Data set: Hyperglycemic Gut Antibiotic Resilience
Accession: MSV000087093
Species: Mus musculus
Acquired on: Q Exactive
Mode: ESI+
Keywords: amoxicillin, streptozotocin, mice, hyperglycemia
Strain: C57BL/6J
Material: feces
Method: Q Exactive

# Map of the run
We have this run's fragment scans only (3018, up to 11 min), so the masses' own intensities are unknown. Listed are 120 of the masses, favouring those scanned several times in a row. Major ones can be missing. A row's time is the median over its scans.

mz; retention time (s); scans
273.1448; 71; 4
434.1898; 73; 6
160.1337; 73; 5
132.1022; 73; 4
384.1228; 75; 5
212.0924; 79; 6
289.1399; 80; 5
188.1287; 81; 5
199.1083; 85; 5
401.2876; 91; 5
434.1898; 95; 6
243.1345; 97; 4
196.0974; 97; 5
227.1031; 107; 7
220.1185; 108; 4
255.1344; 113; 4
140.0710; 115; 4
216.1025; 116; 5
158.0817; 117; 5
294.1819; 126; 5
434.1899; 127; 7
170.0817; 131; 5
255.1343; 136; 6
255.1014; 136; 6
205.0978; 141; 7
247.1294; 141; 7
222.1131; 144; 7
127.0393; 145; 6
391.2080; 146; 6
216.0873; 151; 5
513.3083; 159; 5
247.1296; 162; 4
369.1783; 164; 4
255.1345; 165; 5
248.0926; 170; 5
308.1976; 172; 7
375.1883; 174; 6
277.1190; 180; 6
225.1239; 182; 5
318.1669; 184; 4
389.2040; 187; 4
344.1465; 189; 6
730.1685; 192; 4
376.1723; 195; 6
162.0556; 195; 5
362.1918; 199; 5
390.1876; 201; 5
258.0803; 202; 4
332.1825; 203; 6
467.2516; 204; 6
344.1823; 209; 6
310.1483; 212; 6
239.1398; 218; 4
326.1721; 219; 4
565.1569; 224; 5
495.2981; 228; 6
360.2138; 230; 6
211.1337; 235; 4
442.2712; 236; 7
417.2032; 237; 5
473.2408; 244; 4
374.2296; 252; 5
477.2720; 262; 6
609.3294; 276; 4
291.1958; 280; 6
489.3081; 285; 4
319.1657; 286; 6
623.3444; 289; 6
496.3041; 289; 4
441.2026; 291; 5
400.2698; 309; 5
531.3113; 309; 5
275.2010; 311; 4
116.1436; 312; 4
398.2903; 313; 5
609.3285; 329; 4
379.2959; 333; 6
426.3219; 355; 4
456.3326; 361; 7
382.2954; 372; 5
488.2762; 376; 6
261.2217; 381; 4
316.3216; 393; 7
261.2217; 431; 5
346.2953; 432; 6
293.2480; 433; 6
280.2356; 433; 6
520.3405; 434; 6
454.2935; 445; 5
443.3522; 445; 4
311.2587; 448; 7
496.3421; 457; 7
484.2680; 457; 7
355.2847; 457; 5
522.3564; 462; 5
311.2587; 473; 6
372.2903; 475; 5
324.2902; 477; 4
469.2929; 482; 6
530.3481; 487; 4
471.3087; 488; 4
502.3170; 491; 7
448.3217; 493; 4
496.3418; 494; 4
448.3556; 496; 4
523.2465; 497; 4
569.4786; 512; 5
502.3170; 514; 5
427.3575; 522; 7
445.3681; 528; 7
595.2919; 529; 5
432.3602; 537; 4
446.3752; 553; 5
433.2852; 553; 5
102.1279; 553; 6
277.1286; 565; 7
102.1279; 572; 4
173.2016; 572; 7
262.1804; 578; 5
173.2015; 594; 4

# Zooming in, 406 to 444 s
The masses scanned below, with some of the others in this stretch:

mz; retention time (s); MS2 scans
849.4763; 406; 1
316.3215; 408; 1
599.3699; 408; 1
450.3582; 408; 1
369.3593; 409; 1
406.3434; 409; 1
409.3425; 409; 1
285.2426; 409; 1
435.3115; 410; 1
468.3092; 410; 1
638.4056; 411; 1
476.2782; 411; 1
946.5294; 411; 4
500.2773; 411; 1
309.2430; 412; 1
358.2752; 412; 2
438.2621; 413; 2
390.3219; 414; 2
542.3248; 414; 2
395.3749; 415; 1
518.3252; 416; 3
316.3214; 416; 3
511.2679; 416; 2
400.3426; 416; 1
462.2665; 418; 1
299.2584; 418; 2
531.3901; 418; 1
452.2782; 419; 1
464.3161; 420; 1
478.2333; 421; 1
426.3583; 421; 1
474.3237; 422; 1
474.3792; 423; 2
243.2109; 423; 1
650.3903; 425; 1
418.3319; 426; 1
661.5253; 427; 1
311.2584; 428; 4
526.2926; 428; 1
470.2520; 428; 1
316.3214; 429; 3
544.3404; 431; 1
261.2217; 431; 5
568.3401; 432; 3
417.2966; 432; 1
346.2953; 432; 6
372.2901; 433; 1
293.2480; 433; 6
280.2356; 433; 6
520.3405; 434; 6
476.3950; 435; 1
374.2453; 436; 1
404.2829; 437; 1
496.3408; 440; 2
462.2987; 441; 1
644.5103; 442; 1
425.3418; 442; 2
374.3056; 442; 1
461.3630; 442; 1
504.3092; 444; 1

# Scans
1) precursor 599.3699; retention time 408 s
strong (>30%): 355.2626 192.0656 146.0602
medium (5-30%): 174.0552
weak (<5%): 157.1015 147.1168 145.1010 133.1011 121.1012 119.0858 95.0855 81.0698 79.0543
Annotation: Likely formula C34H47NO7 ([M+NH4]+, ion C34H51N2O7+). Class: Steroids and steroid derivatives.
Structure candidates for C34H47NO7 [M+NH4]+, most likely first: CC(CCC(=O)O)C1CCC2C3C(O)CC4CC(OC(=O)CC5C(=O)Nc6ccccc65)CCC4(C)C3CC(O)C12C (in silico): 15% | not listed: 85%
Peak formulas, by exact mass: 119.0858 C9H11+ | 146.0602 C9H8NO+ | 147.1168 C11H15+ | 174.0552 C10H8NO2+ | 192.0656 C10H10NO3+ | 355.2626 C24H35O2+

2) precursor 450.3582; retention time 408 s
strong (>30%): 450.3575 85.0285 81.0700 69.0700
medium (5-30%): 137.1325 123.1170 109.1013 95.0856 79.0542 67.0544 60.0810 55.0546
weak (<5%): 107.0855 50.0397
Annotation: Ion formula C27H48NO4+; adduct and structure open.
Peak formulas, by exact mass: 55.0546 C4H7+ | 60.0810 C3H10N+ | 67.0544 C5H7+ | 69.0700 C5H9+ | 79.0542 C6H7+ | 81.0700 C6H9+ | 85.0285 C4H5O2+ | 95.0856 C7H11+ | 107.0855 C8H11+ | 109.1013 C8H13+ | 123.1170 C9H15+ | 137.1325 C10H17+ | 450.3575 precursor

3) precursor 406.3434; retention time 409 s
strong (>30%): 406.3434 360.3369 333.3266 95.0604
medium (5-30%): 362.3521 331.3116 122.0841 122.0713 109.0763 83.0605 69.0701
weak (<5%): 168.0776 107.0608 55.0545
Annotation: Likely formula C24H43N3O2 ([M+H]+, ion C24H44N3O2+). Class: Carboxylic acids and derivatives.
Structure candidates for C24H43N3O2 [M+H]+, most likely first: CCCCCCCCCCCCCCCCCC1NC(C(=O)O)Cc2[nH]cnc21 (in silico): 17% | not listed: 83%
Peak formulas, by exact mass: 55.0545 C4H7+ | 69.0701 C5H9+ | 83.0605 C4H7N2+ | 95.0604 C5H7N2+ | 107.0608 C6H7N2+ | 109.0763 C6H9N2+ | 122.0713 C6H8N3+ | 122.0841 C7H10N2+• | 168.0776 C7H10N3O2+ | 331.3116 C22H39N2+ loss of C2H5NO2 | 333.3266 C22H41N2+ loss of C2H3NO2 | 360.3369 C23H42N3+ loss of CH2O2 | 362.3521 C23H44N3+ loss of CO2 | 406.3434 precursor

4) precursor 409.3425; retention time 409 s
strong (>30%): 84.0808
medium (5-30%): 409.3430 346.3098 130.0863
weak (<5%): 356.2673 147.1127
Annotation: Likely formula C24H44N2O3 ([M+H]+, ion C24H45N2O3+). Class: Carboxylic acids and derivatives.
Peak formulas, by exact mass: 84.0808 C5H10N+ | 130.0863 C6H12NO2+ | 346.3098 C23H40NO+ loss of CH5NO2 | 409.3430 precursor

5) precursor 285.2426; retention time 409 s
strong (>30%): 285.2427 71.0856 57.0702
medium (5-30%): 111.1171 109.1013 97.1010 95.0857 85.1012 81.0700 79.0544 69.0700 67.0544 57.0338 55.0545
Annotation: Ion formula C17H33O3+; adduct and structure open. Class: Glycerolipids.
Peak formulas, by exact mass: 55.0545 C4H7+ | 57.0338 C3H5O+ | 57.0702 C4H9+ | 67.0544 C5H7+ | 69.0700 C5H9+ | 71.0856 C5H11+ | 79.0544 C6H7+ | 81.0700 C6H9+ | 85.1012 C6H13+ | 95.0857 C7H11+ loss of C10H22O3 | 97.1010 C7H13+ loss of C10H20O3 | 109.1013 C8H13+ loss of C9H20O3 | 111.1171 C8H15+ loss of C9H18O3 | 285.2427 precursor

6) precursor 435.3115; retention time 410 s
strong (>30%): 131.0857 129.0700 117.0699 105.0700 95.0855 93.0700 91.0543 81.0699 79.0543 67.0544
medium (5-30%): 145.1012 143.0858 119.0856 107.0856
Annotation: Tentative composition C26H43O5+.
Peak formulas, by exact mass: 67.0544 C5H7+ | 79.0543 C6H7+ | 81.0699 C6H9+ | 91.0543 C7H7+ | 93.0700 C7H9+ | 95.0855 C7H11+ | 105.0700 C8H9+ | 107.0856 C8H11+ | 117.0699 C9H9+ | 119.0856 C9H11+ | 129.0700 C10H9+ | 131.0857 C10H11+ | 143.0858 C11H11+ | 145.1012 C11H13+

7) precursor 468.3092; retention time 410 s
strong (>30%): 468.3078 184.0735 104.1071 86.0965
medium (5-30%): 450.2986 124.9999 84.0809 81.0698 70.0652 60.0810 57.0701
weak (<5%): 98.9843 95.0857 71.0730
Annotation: [M+H]+ of LPC 14:0, C22H46NO7P (rule-based lipid annotation).
Peak formulas, by exact mass: 57.0701 C4H9+ | 60.0810 C3H10N+ | 70.0652 C4H8N+ | 81.0698 C6H9+ | 84.0809 C5H10N+ | 86.0965 C5H12N+ | 95.0857 C7H11+ | 104.1071 C5H14NO+ | 124.9999 C2H6O4P+ | 184.0735 C5H15NO4P+ | 450.2986 C22H45NO6P+ loss of H2O | 468.3078 precursor

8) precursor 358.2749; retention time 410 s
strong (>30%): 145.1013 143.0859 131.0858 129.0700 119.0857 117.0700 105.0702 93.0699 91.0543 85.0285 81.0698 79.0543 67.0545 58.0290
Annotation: Likely formula C23H35NO2 ([M+H]+, ion C23H36NO2+).
Peak formulas, by exact mass: 58.0290 C2H4NO+ | 67.0545 C5H7+ | 79.0543 C6H7+ | 81.0698 C6H9+ | 85.0285 C4H5O2+ | 91.0543 C7H7+ | 93.0699 C7H9+ | 105.0702 C8H9+ | 117.0700 C9H9+ | 119.0857 C9H11+ | 129.0700 C10H9+ | 131.0858 C10H11+ | 143.0859 C11H11+ | 145.1013 C11H13+

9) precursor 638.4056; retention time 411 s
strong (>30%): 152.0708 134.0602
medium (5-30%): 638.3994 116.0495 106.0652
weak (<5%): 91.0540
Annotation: Tentative composition C38H56NO7+. Class: Prenol lipids.
Structure candidates for C38H55NO7 [M+H]+, most likely first: CNc1ccccc1C(=O)OC1CC2(C)C(O)CC3(C)C(C(=O)CC4C5(C)CCC(O)C(C)(CO)C5CCC43C)C2CC1(C)C=O: 21% | CNc1ccccc1C(=O)OC1CC2(C)C(O)CC3(C)C4(C)CCC5C(C)(CO)C(O)CCC5(C)C4CC4OC43C2CC1(C)C=O: 10% | not listed: 69%
Peak formulas, by exact mass: 91.0540 C7H7+ | 106.0652 C7H8N+ | 116.0495 C8H6N+ | 134.0602 C8H8NO+ | 152.0708 C8H10NO2+ | 638.3994 precursor

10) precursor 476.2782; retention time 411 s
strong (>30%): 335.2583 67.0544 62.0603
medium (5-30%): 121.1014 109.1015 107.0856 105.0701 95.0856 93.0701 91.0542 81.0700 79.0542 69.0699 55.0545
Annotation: Level 3: LPE 18:3 | C23H42NO7P | [M+H]+.
Peak formulas, by exact mass: 55.0545 C4H7+ | 62.0603 C2H8NO+ | 67.0544 C5H7+ | 69.0699 C5H9+ | 79.0542 C6H7+ | 81.0700 C6H9+ | 91.0542 C7H7+ | 93.0701 C7H9+ | 95.0856 C7H11+ | 105.0701 C8H9+ | 107.0856 C8H11+ | 109.1015 C8H13+ | 121.1014 C9H13+ | 335.2583 C21H35O3+ loss of C2H8NO4P

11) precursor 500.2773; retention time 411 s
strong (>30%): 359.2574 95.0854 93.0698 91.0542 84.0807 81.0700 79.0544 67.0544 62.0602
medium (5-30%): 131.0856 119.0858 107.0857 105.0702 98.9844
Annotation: Lipid: LPE 20:5 (C25H42NO7P, [M+H]+).
Peak formulas, by exact mass: 62.0602 C2H8NO+ | 67.0544 C5H7+ | 79.0544 C6H7+ | 81.0700 C6H9+ | 84.0807 C5H10N+ | 91.0542 C7H7+ | 93.0698 C7H9+ | 95.0854 C7H11+ | 98.9844 H4O4P+ | 105.0702 C8H9+ | 107.0857 C8H11+ | 119.0858 C9H11+ | 131.0856 C10H11+ | 359.2574 C23H35O3+ loss of C2H8NO4P

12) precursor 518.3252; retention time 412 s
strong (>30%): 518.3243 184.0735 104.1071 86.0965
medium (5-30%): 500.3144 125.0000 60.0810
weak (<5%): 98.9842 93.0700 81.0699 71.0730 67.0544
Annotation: lysophosphatidylcholine; LPC 18:3; C26H48NO7P; [M+H]+.
Peak formulas, by exact mass: 60.0810 C3H10N+ | 86.0965 C5H12N+ | 104.1071 C5H14NO+ | 125.0000 C2H6O4P+ | 184.0735 C5H15NO4P+ | 500.3144 C26H47NO6P+ loss of H2O | 518.3243 precursor

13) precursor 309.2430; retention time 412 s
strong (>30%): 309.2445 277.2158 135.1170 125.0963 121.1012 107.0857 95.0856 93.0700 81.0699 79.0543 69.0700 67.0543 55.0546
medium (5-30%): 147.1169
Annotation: A weak lead: FA 18:3;O methyl ester, C19H32O3, [M+H]+.
Peak formulas, by exact mass: 55.0546 C4H7+ | 67.0543 C5H7+ | 69.0700 C5H9+ | 79.0543 C6H7+ | 81.0699 C6H9+ | 93.0700 C7H9+ | 95.0856 C7H11+ | 107.0857 C8H11+ | 121.1012 C9H13+ loss of C10H20O3 | 125.0963 C8H13O+ loss of C11H20O2 | 135.1170 C10H15+ loss of C9H18O3 | 147.1169 C11H15+ loss of C8H18O3 | 277.2158 C18H29O2+ loss of CH4O | 309.2445 precursor

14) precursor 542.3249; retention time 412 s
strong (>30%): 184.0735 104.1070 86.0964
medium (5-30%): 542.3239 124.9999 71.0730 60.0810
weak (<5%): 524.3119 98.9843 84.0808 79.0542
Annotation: [M+H]+ of LPC 20:5, C28H48NO7P (rule-based lipid annotation).
Peak formulas, by exact mass: 60.0810 C3H10N+ | 86.0964 C5H12N+ | 98.9843 H4O4P+ | 104.1070 C5H14NO+ | 124.9999 C2H6O4P+ | 184.0735 C5H15NO4P+ | 524.3119 C28H47NO6P+ loss of H2O | 542.3239 precursor

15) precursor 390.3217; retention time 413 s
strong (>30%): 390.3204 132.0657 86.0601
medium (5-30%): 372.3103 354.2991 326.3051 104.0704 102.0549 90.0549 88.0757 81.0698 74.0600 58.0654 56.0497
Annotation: Likely formula C21H43NO5 ([M+H]+, ion C21H44NO5+).
Peak formulas, by exact mass: 56.0497 C3H6N+ | 58.0654 C3H8N+ | 74.0600 C3H8NO+ | 81.0698 C6H9+ | 86.0601 C4H8NO+ | 88.0757 C4H10NO+ | 90.0549 C3H8NO2+ | 102.0549 C4H8NO2+ | 104.0704 C4H10NO2+ | 132.0657 C5H10NO3+ | 326.3051 C20H40NO2+ loss of CH2O2 + H2O | 354.2991 C21H40NO3+ loss of 2 H2O | 372.3103 C21H42NO4+ loss of H2O | 390.3204 precursor

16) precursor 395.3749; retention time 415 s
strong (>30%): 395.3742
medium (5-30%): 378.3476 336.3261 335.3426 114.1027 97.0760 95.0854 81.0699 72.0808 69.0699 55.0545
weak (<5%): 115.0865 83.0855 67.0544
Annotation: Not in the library, but it fragments like a known compound (CCCCCCCCCCCCCC(=O)NCCCCN=C(N)N) offset by +54.0470 = +C4H6. Formula C23H46N4O, [M+H]+. The scaffold is a hypothesis.
Peak formulas, by exact mass: 72.0808 C4H10N+ | 81.0699 C6H9+ | 95.0854 C7H11+ | 97.0760 C5H9N2+ | 114.1027 C5H12N3+ | 115.0865 C5H11N2O+ | 335.3426 C22H43N2+ loss of CH4N2O | 336.3261 C22H42NO+ loss of CH5N3 | 378.3476 C23H44N3O+ loss of NH3 | 395.3742 precursor

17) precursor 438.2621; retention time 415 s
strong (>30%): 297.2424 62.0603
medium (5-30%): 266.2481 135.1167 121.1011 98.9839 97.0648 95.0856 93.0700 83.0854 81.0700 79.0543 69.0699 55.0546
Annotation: lysophosphatidylethanolamine; LPE 15:1; C20H40NO7P; [M+H]+.
Peak formulas, by exact mass: 55.0546 C4H7+ | 62.0603 C2H8NO+ | 69.0699 C5H9+ | 79.0543 C6H7+ | 81.0700 C6H9+ | 83.0854 C6H11+ | 93.0700 C7H9+ | 95.0856 C7H11+ | 97.0648 C6H9O+ | 98.9839 H4O4P+ | 121.1011 C9H13+ | 135.1167 C10H15+ | 266.2481 C17H32NO+ loss of C3H9O6P | 297.2424 C18H33O3+ loss of C2H8NO4P

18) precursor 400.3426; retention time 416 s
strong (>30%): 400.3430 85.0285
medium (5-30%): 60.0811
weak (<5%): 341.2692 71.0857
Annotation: Ion formula C23H46NO4+; adduct and structure open. Class: Fatty Acyls.
Peak formulas, by exact mass: 60.0811 C3H10N+ | 85.0285 C4H5O2+ | 400.3430 precursor

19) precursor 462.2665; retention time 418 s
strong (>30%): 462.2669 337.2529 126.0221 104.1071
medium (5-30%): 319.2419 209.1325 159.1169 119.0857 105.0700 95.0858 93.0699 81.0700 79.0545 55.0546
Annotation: Tentative composition C26H40NO4S+. May be an in-source fragment.
Peak formulas, by exact mass: 55.0546 C4H7+ | 79.0545 C6H7+ | 81.0700 C6H9+ | 93.0699 C7H9+ | 95.0858 C7H11+ | 104.1071 C5H14NO+ | 105.0700 C8H9+ | 119.0857 C9H11+ | 126.0221 C2H8NO3S+ | 159.1169 C12H15+ | 209.1325 C16H17+ | 319.2419 C24H31+ | 337.2529 C24H33O+ loss of C2H7NO3S | 462.2669 precursor

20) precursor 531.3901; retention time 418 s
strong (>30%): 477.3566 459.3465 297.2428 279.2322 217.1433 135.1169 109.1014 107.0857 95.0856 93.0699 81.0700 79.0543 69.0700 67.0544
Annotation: Likely formula C29H54O8 ([M+H]+, ion C29H55O8+).
Peak formulas, by exact mass: 67.0544 C5H7+ | 69.0700 C5H9+ | 79.0543 C6H7+ | 81.0700 C6H9+ | 93.0699 C7H9+ | 95.0856 C7H11+ | 107.0857 C8H11+ | 109.1014 C8H13+ | 135.1169 C10H15+ | 217.1433 C11H21O4+ | 279.2322 C18H31O2+ | 297.2428 C18H33O3+ | 459.3465 C29H47O4+ | 477.3566 C29H49O5+ loss of 3 H2O

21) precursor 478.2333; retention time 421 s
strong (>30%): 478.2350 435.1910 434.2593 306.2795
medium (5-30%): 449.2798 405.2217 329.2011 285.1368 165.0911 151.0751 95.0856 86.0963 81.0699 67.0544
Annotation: By mass alone: 95.0856 C7H11+, 86.0963 C5H12N+, 81.0699 C6H9+, 67.0544 C5H7+.

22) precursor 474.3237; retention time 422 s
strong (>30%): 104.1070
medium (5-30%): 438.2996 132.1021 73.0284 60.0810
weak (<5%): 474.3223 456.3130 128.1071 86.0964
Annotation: Ranked ion formulas (unconfirmed): C28H44NO5+, score 0.77. Assuming C28H44NO5+: fragments: 456.3130 C28H42NO4+, 438.2996 C28H40NO3+, 132.1021 C6H14NO2+, 128.1071 C7H14NO+, 104.1070 C5H14NO+, 86.0964 C5H12N+, 73.0284 C3H5O2+, 60.0810 C3H10N+.

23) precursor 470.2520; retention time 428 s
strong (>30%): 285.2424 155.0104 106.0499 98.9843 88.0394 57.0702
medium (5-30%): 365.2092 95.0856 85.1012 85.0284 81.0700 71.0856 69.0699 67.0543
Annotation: A weak lead: LPS 14:0, C20H40NO9P, [M+H]+.
Peak formulas, by exact mass: 57.0702 C4H9+ | 67.0543 C5H7+ | 69.0699 C5H9+ | 71.0856 C5H11+ | 81.0700 C6H9+ | 85.0284 C4H5O2+ | 85.1012 C6H13+ | 88.0394 C3H6NO2+ | 95.0856 C7H11+ | 98.9843 H4O4P+ | 106.0499 C3H8NO3+ | 155.0104 C3H8O5P+ | 285.2424 C17H33O3+ loss of C3H8NO6P | 365.2092 C17H34O6P+ loss of C3H7NO3

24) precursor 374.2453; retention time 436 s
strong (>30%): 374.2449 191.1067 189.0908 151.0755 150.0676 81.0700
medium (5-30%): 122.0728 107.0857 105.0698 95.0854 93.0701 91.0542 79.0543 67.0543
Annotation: Ranked ion formulas (unconfirmed): C21H32N3O3+, score 0.66. The first would be C21H31N3O3 as [M+H]+. Assuming C21H32N3O3+: fragments: 191.1067 C12H15O2+, 189.0908 C12H13O2+, 151.0755 C9H11O2+, 107.0857 C8H11+, 105.0698 C8H9+, 95.0854 C7H11+, 93.0701 C7H9+, 91.0542 C7H7+, 81.0700 C6H9+, 79.0543 C6H7+, 67.0543 C5H7+.

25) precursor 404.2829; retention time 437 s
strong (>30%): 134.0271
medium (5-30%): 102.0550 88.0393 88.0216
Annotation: Ranked ion formulas (unconfirmed): C21H42NO4S+, score 0.79. The first would be C21H41NO4S as [M+H]+. Assuming C21H42NO4S+: assigned product ions: 134.0271 C4H8NO2S+, 102.0550 C4H8NO2+, 88.0393 C3H6NO2+, 88.0216 C3H6NS+.

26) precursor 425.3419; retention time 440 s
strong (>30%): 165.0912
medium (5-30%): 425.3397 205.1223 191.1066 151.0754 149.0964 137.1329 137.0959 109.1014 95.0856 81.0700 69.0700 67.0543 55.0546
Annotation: Tentatively alpha-Tocotrienol, CC(C)=CCCC(C)=CCCC(C)=CCCC1(C)CCc2c(C)c(O)c(C)c(C)c2O1 (C29H44O2, [M+H]+). Class: Prenol lipids.
Structure candidates for C29H44O2 [M+H]+, most likely first: alpha-Tocotrienol, CC(C)=CCCC(C)=CCCC(C)=CCCC1(C)CCc2c(C)c(O)c(C)c(C)c2O1: 66% | C=CC(=C(C)CCC=C(C)CCCC(C)C)C1(C)CCc2c(C)c(O)c(C)c(C)c2O1: 3% | not listed: 31%
Peak formulas, by exact mass: 55.0546 C4H7+ | 67.0543 C5H7+ | 69.0700 C5H9+ | 81.0700 C6H9+ | 95.0856 C7H11+ | 109.1014 C8H13+ | 137.0959 C9H13O+ | 137.1329 C10H17+ | 149.0964 C10H13O+ | 151.0754 C9H11O2+ | 165.0912 C10H13O2+ | 191.1066 C12H15O2+ | 205.1223 C13H17O2+ | 425.3397 precursor

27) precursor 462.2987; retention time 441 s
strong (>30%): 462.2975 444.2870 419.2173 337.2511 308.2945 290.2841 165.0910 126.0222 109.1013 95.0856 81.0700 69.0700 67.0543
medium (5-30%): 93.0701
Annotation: Tentative composition C23H45NO6P+. This ion alone may not settle the call.
Peak formulas, by exact mass: 67.0543 C5H7+ | 69.0700 C5H9+ | 81.0700 C6H9+ | 93.0701 C7H9+ | 95.0856 C7H11+ | 109.1013 C8H13+ | 165.0910 C10H13O2+ | 290.2841 C20H36N+ loss of C3H9O6P | 308.2945 C20H38NO+ loss of C3H7O5P | 337.2511 C17H38O4P+ loss of C6H7NO2 | 444.2870 C23H43NO5P+ loss of H2O | 462.2975 precursor

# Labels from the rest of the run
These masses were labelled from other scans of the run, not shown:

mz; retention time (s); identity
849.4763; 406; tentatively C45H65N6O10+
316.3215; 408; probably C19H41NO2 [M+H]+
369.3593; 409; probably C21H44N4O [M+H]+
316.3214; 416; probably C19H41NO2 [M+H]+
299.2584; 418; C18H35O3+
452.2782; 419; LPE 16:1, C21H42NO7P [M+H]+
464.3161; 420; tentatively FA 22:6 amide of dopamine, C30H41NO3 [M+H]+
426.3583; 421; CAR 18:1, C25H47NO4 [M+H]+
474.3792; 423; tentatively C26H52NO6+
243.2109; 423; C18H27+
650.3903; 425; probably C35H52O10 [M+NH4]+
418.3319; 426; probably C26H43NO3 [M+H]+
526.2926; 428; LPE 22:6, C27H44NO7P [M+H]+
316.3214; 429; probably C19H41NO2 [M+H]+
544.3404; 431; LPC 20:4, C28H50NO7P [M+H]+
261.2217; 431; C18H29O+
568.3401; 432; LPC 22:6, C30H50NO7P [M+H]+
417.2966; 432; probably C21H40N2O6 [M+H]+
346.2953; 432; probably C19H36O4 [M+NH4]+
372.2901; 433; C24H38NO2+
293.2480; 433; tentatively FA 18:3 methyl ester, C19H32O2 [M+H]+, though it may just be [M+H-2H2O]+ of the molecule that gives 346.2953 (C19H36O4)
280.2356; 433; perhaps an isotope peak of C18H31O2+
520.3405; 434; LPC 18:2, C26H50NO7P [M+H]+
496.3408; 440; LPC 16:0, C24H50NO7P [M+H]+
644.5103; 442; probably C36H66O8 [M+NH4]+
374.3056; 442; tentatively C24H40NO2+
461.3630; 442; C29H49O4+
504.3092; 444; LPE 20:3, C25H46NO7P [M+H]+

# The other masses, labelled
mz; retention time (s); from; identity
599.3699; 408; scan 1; probably C34H47NO7 [M+NH4]+
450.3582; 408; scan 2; C27H48NO4+
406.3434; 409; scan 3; probably C24H43N3O2 [M+H]+
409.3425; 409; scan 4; probably C24H44N2O3 [M+H]+
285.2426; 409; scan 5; C17H33O3+
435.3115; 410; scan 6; tentatively C26H43O5+
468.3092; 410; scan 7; LPC 14:0, C22H46NO7P [M+H]+
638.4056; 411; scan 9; tentatively C38H56NO7+
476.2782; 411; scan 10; LPE 18:3, C23H42NO7P [M+H]+
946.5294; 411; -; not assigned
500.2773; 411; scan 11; LPE 20:5, C25H42NO7P [M+H]+
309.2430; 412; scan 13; tentatively FA 18:3;O methyl ester, C19H32O3 [M+H]+
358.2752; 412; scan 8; probably C23H35NO2 [M+H]+
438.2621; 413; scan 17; LPE 15:1, C20H40NO7P [M+H]+
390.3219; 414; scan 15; probably C21H43NO5 [M+H]+
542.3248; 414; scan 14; LPC 20:5, C28H48NO7P [M+H]+
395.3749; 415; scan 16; probably C23H46N4O [M+H]+
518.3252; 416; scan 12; LPC 18:3, C26H48NO7P [M+H]+
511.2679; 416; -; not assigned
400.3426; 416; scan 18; C23H46NO4+
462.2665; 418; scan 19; tentatively C26H40NO4S+
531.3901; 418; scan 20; probably C29H54O8 [M+H]+
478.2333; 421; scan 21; not assigned
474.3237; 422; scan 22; not assigned
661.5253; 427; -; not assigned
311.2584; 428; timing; probably [M+H-H2O]+ of the molecule that gives 346.2953 (C19H36O4)
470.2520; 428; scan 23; tentatively LPS 14:0, C20H40NO9P [M+H]+
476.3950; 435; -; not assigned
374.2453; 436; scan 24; not assigned
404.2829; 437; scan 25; not assigned
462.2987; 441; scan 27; tentatively C23H45NO6P+
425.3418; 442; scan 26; tentatively alpha-Tocotrienol, C29H44O2 [M+H]+

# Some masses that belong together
- At 432 s, 2 masses probably come from one molecule, C19H36O4: 346.2953 [M+NH4]+ and 311.2584 [M+H-H2O]+.